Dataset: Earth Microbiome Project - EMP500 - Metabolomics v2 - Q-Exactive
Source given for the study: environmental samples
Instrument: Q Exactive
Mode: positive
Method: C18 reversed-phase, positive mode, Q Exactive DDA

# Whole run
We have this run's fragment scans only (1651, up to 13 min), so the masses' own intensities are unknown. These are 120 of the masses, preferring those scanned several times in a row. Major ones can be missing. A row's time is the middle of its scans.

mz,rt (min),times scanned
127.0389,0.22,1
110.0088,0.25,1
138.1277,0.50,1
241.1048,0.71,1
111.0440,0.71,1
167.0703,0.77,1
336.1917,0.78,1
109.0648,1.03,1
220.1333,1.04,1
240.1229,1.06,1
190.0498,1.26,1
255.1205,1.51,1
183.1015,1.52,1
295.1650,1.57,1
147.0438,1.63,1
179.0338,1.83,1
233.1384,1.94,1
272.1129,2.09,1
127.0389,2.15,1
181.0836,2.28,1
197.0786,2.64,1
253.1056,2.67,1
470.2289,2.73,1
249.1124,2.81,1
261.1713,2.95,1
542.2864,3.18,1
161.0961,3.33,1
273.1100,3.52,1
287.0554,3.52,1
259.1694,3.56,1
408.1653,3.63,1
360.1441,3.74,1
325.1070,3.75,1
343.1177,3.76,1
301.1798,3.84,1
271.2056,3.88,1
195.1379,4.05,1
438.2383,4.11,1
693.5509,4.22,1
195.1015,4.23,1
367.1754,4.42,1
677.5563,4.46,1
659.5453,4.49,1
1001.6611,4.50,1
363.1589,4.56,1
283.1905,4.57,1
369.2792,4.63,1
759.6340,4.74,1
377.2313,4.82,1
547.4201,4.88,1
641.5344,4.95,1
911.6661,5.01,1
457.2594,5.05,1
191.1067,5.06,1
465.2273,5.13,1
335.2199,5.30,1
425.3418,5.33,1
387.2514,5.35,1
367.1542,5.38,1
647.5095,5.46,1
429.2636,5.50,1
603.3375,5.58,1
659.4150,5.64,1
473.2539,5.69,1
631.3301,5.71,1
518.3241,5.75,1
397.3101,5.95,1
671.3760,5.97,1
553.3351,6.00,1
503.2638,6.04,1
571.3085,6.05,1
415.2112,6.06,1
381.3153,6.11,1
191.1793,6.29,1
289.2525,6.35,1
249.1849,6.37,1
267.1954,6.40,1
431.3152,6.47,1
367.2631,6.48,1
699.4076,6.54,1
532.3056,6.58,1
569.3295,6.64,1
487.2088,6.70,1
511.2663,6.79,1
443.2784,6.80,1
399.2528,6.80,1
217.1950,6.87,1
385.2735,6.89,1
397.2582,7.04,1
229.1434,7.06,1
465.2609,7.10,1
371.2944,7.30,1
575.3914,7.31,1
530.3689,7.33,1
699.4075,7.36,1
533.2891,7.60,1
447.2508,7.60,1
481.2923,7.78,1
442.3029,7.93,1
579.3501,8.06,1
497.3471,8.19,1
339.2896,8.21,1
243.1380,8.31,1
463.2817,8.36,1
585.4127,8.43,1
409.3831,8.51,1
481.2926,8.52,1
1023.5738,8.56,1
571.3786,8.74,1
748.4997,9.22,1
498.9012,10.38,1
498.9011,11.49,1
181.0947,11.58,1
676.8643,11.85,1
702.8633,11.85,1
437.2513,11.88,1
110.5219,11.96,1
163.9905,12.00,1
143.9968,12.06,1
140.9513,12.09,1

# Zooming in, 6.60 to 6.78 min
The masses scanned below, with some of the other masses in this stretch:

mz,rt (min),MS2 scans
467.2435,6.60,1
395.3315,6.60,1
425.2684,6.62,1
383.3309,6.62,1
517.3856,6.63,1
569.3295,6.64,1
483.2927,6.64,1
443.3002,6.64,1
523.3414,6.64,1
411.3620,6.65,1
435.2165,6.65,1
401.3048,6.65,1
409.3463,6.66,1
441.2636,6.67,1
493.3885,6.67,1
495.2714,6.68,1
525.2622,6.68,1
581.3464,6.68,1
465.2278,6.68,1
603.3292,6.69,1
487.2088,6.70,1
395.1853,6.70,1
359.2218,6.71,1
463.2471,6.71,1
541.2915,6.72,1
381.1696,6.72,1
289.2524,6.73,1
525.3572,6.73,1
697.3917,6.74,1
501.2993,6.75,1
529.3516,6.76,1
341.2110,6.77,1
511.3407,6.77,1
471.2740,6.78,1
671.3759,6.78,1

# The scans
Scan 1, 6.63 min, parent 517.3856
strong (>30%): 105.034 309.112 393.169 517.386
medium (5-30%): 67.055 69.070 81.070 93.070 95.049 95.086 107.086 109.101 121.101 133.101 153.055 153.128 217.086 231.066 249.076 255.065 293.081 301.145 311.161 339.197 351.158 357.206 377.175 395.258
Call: Low-mass fragments fit 153.128 C10H17O+, 153.055 C8H9O3+, 109.101 C8H13+, 107.086 C8H11+, 95.086 C7H11+, 95.049 C6H7O+, 93.070 C7H9+, 81.070 C6H9+, 69.070 C5H9+, 67.055 C5H7+. Formula: undetermined. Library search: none.

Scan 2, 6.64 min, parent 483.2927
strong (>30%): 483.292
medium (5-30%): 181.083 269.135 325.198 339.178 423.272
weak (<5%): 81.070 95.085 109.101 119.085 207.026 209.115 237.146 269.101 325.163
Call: Likely formula C24H44O8 ([M+Na]+, ion C24H44NaO8+). A better scan would help confirm this.
Peak formulas, by exact mass:
  483.292 = C24H44NaO8+ (precursor)
  423.272 = C22H40NaO6+ (C2H4O2 lost)
  339.178 = C16H28NaO6+
  325.198 = C16H30NaO5+
  325.163 = C15H26NaO6+
  269.135 = C12H22NaO5+
  237.146 = C12H22NaO3+
  209.115 = C10H18NaO3+
  181.083 = C8H14NaO3+
  119.085 = C9H11+
  95.085 = C7H11+
  81.070 = C6H9+

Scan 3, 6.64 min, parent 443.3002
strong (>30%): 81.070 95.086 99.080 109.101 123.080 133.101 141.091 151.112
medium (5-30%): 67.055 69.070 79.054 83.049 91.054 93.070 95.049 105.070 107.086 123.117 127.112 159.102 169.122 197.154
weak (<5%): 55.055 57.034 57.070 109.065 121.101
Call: Composition C24H43O7+; not identified further.
Peak formulas, by exact mass:
  197.154 = C12H21O2+
  169.122 = C10H17O2+
  159.102 = C8H15O3+
  151.112 = C10H15O+
  141.091 = C8H13O2+
  127.112 = C8H15O+
  123.117 = C9H15+
  123.080 = C8H11O+
  109.101 = C8H13+
  107.086 = C8H11+
  105.070 = C8H9+
  99.080 = C6H11O+
  95.086 = C7H11+
  95.049 = C6H7O+
  93.070 = C7H9+
  91.054 = C7H7+
  83.049 = C5H7O+
  81.070 = C6H9+
  79.054 = C6H7+
  69.070 = C5H9+
  67.055 = C5H7+
  57.034 = C3H5O+

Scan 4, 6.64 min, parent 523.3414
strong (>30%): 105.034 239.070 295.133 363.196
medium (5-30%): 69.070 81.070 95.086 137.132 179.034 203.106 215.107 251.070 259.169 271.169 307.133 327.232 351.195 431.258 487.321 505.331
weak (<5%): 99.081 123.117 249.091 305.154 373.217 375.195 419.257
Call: Formula only (level 4): ion C33H47O5+; adduct uncertain.
Peak formulas, by exact mass:
  505.331 = C33H45O4+ (H2O lost)
  487.321 = C33H43O3+ (2 H2O lost)
  363.196 = C24H27O3+
  351.195 = C23H27O3+
  327.232 = C22H31O2+
  307.133 = C20H19O3+
  305.154 = C21H21O2+
  295.133 = C19H19O3+
  271.169 = C18H23O2+
  259.169 = C17H23O2+
  251.070 = C16H11O3+
  239.070 = C15H11O3+
  215.107 = C14H15O2+
  203.106 = C13H15O2+
  179.034 = C9H7O4+
  137.132 = C10H17+
  105.034 = C7H5O+
  99.081 = C6H11O+
  95.086 = C7H11+
  81.070 = C6H9+
  69.070 = C5H9+

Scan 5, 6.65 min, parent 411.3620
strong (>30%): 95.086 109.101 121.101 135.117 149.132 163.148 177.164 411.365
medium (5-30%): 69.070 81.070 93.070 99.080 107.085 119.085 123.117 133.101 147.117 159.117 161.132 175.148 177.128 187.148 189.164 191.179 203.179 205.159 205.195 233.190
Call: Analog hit: Beta-Boswellic acid | CC1CCC2(C)CCC3(C)C(=CCC4C5(C)CCC(O)C(C)(C(=O)O)C5CCC43C)C2C1C | [M+H-H2O]+ | delta -27.9949 | -CO. That gives C29H47O+. The link is tentative.
Peak formulas, by exact mass:
  411.365 = C29H47O+ (precursor)
  233.190 = C16H25O+
  205.195 = C15H25+
  205.159 = C14H21O+
  203.179 = C15H23+
  191.179 = C14H23+
  189.164 = C14H21+
  187.148 = C14H19+
  177.164 = C13H21+
  175.148 = C13H19+
  163.148 = C12H19+
  161.132 = C12H17+
  149.132 = C11H17+
  147.117 = C11H15+
  123.117 = C9H15+
  119.085 = C9H11+
  109.101 = C8H13+
  107.085 = C8H11+
  95.086 = C7H11+
  93.070 = C7H9+
  81.070 = C6H9+
  69.070 = C5H9+

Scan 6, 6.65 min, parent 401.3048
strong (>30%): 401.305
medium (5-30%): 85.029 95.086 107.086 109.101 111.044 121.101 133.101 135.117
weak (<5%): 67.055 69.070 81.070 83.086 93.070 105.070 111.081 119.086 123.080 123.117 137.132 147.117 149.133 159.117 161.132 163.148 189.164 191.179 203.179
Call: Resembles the [M+H-H2O]+ spectrum of Obeticholic acid (CCC1C(O)C2C3CCC(C(C)CCC(=O)O)C3(C)CCC2C2(C)CCC(O)CC12, m/z 403.3207); the precursor differs by -H2. Ion formula C26H41O3+. The formula is firmer than the structure.
Peak formulas, by exact mass:
  401.305 = C26H41O3+ (precursor)
  203.179 = C15H23+
  191.179 = C14H23+
  189.164 = C14H21+
  163.148 = C12H19+
  161.132 = C12H17+
  149.133 = C11H17+
  147.117 = C11H15+
  137.132 = C10H17+
  123.117 = C9H15+
  119.086 = C9H11+
  109.101 = C8H13+
  107.086 = C8H11+
  105.070 = C8H9+
  95.086 = C7H11+
  93.070 = C7H9+
  83.086 = C6H11+
  81.070 = C6H9+
  69.070 = C5H9+
  67.055 = C5H7+

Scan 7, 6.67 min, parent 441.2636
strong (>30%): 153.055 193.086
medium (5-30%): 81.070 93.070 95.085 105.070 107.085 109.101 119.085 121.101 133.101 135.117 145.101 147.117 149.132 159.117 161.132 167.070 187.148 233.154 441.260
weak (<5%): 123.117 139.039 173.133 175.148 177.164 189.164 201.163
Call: Composition C27H37O5+; not identified further.
Peak formulas, by exact mass:
  441.260 = C27H37O5+ (precursor)
  233.154 = C15H21O2+
  201.163 = C15H21+
  193.086 = C11H13O3+
  189.164 = C14H21+
  187.148 = C14H19+
  177.164 = C13H21+
  175.148 = C13H19+
  173.133 = C13H17+
  167.070 = C9H11O3+
  161.132 = C12H17+
  153.055 = C8H9O3+
  149.132 = C11H17+
  147.117 = C11H15+
  139.039 = C7H7O3+
  123.117 = C9H15+
  119.085 = C9H11+
  109.101 = C8H13+
  107.085 = C8H11+
  105.070 = C8H9+
  95.085 = C7H11+
  93.070 = C7H9+
  81.070 = C6H9+

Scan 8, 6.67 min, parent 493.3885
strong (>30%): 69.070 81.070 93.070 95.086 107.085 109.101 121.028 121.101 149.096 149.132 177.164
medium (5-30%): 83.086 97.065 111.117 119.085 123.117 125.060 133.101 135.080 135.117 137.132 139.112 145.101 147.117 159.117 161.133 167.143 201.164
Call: Likely formula C30H52O5 ([M+H]+, ion C30H53O5+).
Peak formulas, by exact mass:
  201.164 = C15H21+
  177.164 = C13H21+
  167.143 = C11H19O+
  161.133 = C12H17+
  149.132 = C11H17+
  149.096 = C10H13O+
  147.117 = C11H15+
  139.112 = C9H15O+
  137.132 = C10H17+
  135.080 = C9H11O+
  125.060 = C7H9O2+
  123.117 = C9H15+
  121.028 = C7H5O2+
  119.085 = C9H11+
  111.117 = C8H15+
  109.101 = C8H13+
  107.085 = C8H11+
  97.065 = C6H9O+
  95.086 = C7H11+
  93.070 = C7H9+
  83.086 = C6H11+
  81.070 = C6H9+
  69.070 = C5H9+

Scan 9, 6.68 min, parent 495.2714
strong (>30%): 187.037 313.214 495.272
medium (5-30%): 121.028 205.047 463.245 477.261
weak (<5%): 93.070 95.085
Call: Likely formula C28H40O6 ([M+Na]+, ion C28H40NaO6+).
Peak formulas, by exact mass:
  495.272 = C28H40NaO6+ (precursor)
  477.261 = C28H38NaO5+ (H2O lost)
  463.245 = C27H36NaO5+ (CH4O lost)
  313.214 = C19H30NaO2+
  205.047 = C9H10NaO4+
  187.037 = C9H8NaO3+
  121.028 = C7H5O2+

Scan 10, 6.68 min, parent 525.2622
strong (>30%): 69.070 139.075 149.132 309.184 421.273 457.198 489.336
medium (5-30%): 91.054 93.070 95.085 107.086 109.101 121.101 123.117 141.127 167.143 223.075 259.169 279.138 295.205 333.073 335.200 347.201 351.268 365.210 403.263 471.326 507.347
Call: Low-mass fragments fit 167.143 C11H19O+, 149.132 C11H17+, 141.127 C9H17O+, 123.117 C9H15+, 109.101 C8H13+, 107.086 C8H11+, 95.085 C7H11+, 93.070 C7H9+, 91.054 C7H7+, 69.070 C5H9+. Possible markers: 91.054 (benzyl or tropylium). Formula: undetermined. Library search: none.

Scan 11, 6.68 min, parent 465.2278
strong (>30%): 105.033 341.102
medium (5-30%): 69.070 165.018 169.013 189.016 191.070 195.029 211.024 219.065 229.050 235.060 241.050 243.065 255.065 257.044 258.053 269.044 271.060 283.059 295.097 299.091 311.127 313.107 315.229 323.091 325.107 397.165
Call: Likely formula C28H32O6 ([M+H]+, ion C28H33O6+).
Peak formulas, by exact mass:
  397.165 = C23H25O6+ (C5H8 lost)
  341.102 = C19H17O6+
  325.107 = C19H17O5+
  323.091 = C19H15O5+
  313.107 = C18H17O5+
  311.127 = C19H19O4+
  299.091 = C17H15O5+
  295.097 = C18H15O4+
  283.059 = C16H11O5+
  271.060 = C15H11O5+
  269.044 = C15H9O5+
  257.044 = C14H9O5+
  255.065 = C15H11O4+
  243.065 = C14H11O4+
  241.050 = C14H9O4+
  235.060 = C12H11O5+
  229.050 = C13H9O4+
  219.065 = C12H11O4+
  211.024 = C9H7O6+
  195.029 = C9H7O5+
  191.070 = C11H11O3+
  169.013 = C7H5O5+
  165.018 = C8H5O4+
  105.033 = C7H5O+
  69.070 = C5H9+

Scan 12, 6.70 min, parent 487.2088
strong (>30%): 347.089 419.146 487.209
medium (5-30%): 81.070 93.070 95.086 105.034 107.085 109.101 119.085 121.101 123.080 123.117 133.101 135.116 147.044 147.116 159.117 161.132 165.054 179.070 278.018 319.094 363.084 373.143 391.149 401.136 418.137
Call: Appears at about the same time as scan 11, and the two masses fit one molecule, C28H32O6, as [M+H]+ there and [M+Na]+ here. The ion is then C28H32NaO6+.
Peak formulas, by exact mass:
  487.209 = C28H32NaO6+ (precursor)
  419.146 = C23H24NaO6+ (C5H8 lost)
  401.136 = C23H22NaO5+ (C5H10O lost)
  373.143 = C24H21O4+
  363.084 = C19H16NaO6+
  347.089 = C19H16NaO5+
  319.094 = C18H16NaO4+
  179.070 = C10H11O3+
  165.054 = C9H9O3+
  161.132 = C12H17+
  147.116 = C11H15+
  147.044 = C9H7O2+
  123.117 = C9H15+
  123.080 = C8H11O+
  119.085 = C9H11+
  109.101 = C8H13+
  107.085 = C8H11+
  105.034 = C7H5O+
  95.086 = C7H11+
  93.070 = C7H9+
  81.070 = C6H9+

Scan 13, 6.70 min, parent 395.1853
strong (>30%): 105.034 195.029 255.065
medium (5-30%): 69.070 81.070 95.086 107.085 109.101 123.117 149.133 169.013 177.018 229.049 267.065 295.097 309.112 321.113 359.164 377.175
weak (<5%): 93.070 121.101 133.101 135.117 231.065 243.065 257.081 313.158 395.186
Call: Composition C24H27O5+; not identified further.
Peak formulas, by exact mass:
  395.186 = C24H27O5+ (precursor)
  377.175 = C24H25O4+ (H2O lost)
  359.164 = C24H23O3+ (2 H2O lost)
  321.113 = C20H17O4+ (C4H10O lost)
  313.158 = C23H21O+
  309.112 = C19H17O4+ (C5H10O lost)
  295.097 = C18H15O4+
  267.065 = C16H11O4+
  257.081 = C15H13O4+
  255.065 = C15H11O4+
  243.065 = C14H11O4+
  229.049 = C13H9O4+
  195.029 = C9H7O5+
  177.018 = C9H5O4+
  169.013 = C7H5O5+
  149.133 = C11H17+
  123.117 = C9H15+
  109.101 = C8H13+
  107.085 = C8H11+
  105.034 = C7H5O+
  95.086 = C7H11+
  81.070 = C6H9+
  69.070 = C5H9+

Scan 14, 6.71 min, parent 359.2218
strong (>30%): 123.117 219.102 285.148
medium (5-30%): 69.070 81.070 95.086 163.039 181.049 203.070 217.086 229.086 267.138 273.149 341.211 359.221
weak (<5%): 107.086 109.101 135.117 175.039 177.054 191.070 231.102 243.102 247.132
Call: Composition C22H31O4+; not identified further.
Peak formulas, by exact mass:
  359.221 = C22H31O4+ (precursor)
  341.211 = C22H29O3+ (H2O lost)
  285.148 = C18H21O3+ (C4H10O lost)
  273.149 = C17H21O3+ (C5H10O lost)
  243.102 = C15H15O3+
  229.086 = C14H13O3+
  219.102 = C13H15O3+
  217.086 = C13H13O3+
  203.070 = C12H11O3+
  181.049 = C9H9O4+
  177.054 = C10H9O3+
  163.039 = C9H7O3+
  123.117 = C9H15+
  109.101 = C8H13+
  107.086 = C8H11+
  95.086 = C7H11+
  81.070 = C6H9+
  69.070 = C5H9+

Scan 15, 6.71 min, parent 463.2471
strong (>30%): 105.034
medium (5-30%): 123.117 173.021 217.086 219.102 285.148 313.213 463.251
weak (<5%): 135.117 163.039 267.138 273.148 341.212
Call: Ion formula probably C27H36NaO5+. This ion alone may not settle the call.
Peak formulas, by exact mass:
  463.251 = C27H36NaO5+ (precursor)
  313.213 = C19H30NaO2+
  285.148 = C18H21O3+
  267.138 = C18H19O2+
  219.102 = C13H15O3+
  217.086 = C13H13O3+
  173.021 = C8H6NaO3+
  123.117 = C9H15+
  105.034 = C7H5O+

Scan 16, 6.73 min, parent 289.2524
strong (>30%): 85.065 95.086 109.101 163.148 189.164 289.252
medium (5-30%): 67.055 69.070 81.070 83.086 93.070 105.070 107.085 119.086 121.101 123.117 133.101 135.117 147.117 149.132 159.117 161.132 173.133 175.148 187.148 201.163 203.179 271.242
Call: Composition C20H33O+; not identified further.
Peak formulas, by exact mass:
  289.252 = C20H33O+ (precursor)
  271.242 = C20H31+ (H2O lost)
  203.179 = C15H23+ (C5H10O lost)
  201.163 = C15H21+ (C5H12O lost)
  189.164 = C14H21+
  187.148 = C14H19+
  175.148 = C13H19+
  173.133 = C13H17+
  163.148 = C12H19+
  161.132 = C12H17+
  149.132 = C11H17+
  147.117 = C11H15+
  123.117 = C9H15+
  119.086 = C9H11+
  109.101 = C8H13+
  107.085 = C8H11+
  105.070 = C8H9+
  95.086 = C7H11+
  93.070 = C7H9+
  85.065 = C5H9O+
  83.086 = C6H11+
  81.070 = C6H9+
  69.070 = C5H9+
  67.055 = C5H7+

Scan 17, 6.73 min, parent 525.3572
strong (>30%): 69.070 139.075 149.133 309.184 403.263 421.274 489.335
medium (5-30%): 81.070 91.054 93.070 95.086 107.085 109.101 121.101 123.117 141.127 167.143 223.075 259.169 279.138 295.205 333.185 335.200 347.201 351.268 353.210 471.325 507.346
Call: Composition C33H49O5+; not identified further.
Peak formulas, by exact mass:
  507.346 = C33H47O4+ (H2O lost)
  489.335 = C33H45O3+ (2 H2O lost)
  471.325 = C33H43O2+ (3 H2O lost)
  421.274 = C28H37O3+
  351.268 = C25H35O+
  335.200 = C23H27O2+
  309.184 = C21H25O2+
  295.205 = C21H27O+
  279.138 = C19H19O2+
  259.169 = C17H23O2+
  223.075 = C15H11O2+
  167.143 = C11H19O+
  149.133 = C11H17+
  141.127 = C9H17O+
  139.075 = C8H11O2+
  123.117 = C9H15+
  109.101 = C8H13+
  107.085 = C8H11+
  95.086 = C7H11+
  93.070 = C7H9+
  91.054 = C7H7+
  81.070 = C6H9+
  69.070 = C5H9+

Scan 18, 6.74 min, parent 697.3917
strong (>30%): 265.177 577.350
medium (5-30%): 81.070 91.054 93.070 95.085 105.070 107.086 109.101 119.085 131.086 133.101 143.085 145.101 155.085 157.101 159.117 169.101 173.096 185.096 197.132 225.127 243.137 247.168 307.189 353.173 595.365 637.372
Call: Ion formula probably C38H58NaO10+.
Peak formulas, by exact mass:
  637.372 = C36H54NaO8+ (C2H4O2 lost)
  577.350 = C34H50NaO6+
  353.173 = C20H26NaO4+
  307.189 = C16H28NaO4+
  265.177 = C14H26NaO3+
  247.168 = C14H24NaO2+
  243.137 = C16H19O2+
  225.127 = C16H17O+
  197.132 = C15H17+
  185.096 = C13H13O+
  173.096 = C12H13O+
  169.101 = C13H13+
  157.101 = C12H13+
  155.085 = C12H11+
  143.085 = C11H11+
  131.086 = C10H11+
  119.085 = C9H11+
  109.101 = C8H13+
  107.086 = C8H11+
  105.070 = C8H9+
  95.085 = C7H11+
  93.070 = C7H9+
  91.054 = C7H7+
  81.070 = C6H9+
Ranked candidates for C38H58O10 [M+Na]+:
  Coprinacin B, CC(=O)OC1CC2(CO)C(C(C)C(CC=C(C)C)OC(C)=O)C(O)CC2(C)C2=C1C1(C)CCC(OC(C)=O)C(C)(C)C1CC2OC(C)=O (7%)
  CC(=O)OCC1CC(C)(C)CC2C1C(OC(C)=O)CC1(C)C3(C)CCC4C(C)(CC5OCC4(COC(C)=O)C5OC(C)=O)C3CCC21O (4%)
  other (89%)

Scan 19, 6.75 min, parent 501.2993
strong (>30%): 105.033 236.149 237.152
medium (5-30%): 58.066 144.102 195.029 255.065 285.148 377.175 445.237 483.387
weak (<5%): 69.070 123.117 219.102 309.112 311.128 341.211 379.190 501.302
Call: Composition C33H41O4+; not identified further.
Peak formulas, by exact mass:
  501.302 = C33H41O4+ (precursor)
  445.237 = C29H33O4+ (C4H8 lost)
  377.175 = C24H25O4+
  311.128 = C19H19O4+
  309.112 = C19H17O4+
  285.148 = C18H21O3+
  255.065 = C15H11O4+
  219.102 = C13H15O3+
  105.033 = C7H5O+
  69.070 = C5H9+

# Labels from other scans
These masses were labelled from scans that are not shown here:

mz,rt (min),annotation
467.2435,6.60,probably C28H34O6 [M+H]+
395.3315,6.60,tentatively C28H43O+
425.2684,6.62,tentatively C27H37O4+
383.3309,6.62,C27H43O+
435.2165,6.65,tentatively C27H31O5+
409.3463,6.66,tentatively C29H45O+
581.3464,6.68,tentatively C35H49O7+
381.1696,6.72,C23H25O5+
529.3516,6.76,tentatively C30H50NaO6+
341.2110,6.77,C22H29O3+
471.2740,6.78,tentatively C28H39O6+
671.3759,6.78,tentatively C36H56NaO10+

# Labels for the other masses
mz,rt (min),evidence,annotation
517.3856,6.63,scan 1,unknown
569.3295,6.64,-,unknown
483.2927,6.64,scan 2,probably C24H44O8 [M+Na]+
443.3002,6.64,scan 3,C24H43O7+
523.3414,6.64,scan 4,C33H47O5+
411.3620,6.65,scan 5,C29H47O+
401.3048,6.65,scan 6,C26H41O3+
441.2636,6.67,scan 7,C27H37O5+
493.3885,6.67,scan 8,probably C30H52O5 [M+H]+
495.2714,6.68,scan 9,probably C28H40O6 [M+Na]+
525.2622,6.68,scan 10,unknown
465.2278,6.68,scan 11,probably C28H32O6 [M+H]+
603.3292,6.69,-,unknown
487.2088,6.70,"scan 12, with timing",probably [M+Na]+ of the molecule that gives 465.2278 (C28H32O6)
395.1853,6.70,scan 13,C24H27O5+
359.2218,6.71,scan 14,C22H31O4+
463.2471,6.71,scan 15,tentatively C27H36NaO5+
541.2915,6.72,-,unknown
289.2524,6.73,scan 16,C20H33O+
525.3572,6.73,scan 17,C33H49O5+
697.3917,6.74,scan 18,tentatively C38H58NaO10+
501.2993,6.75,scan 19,C33H41O4+
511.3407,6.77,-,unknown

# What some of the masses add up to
- At 6.68 min, 2 masses probably come from one molecule, C28H32O6: 465.2278 [M+H]+ and 487.2088 [M+Na]+.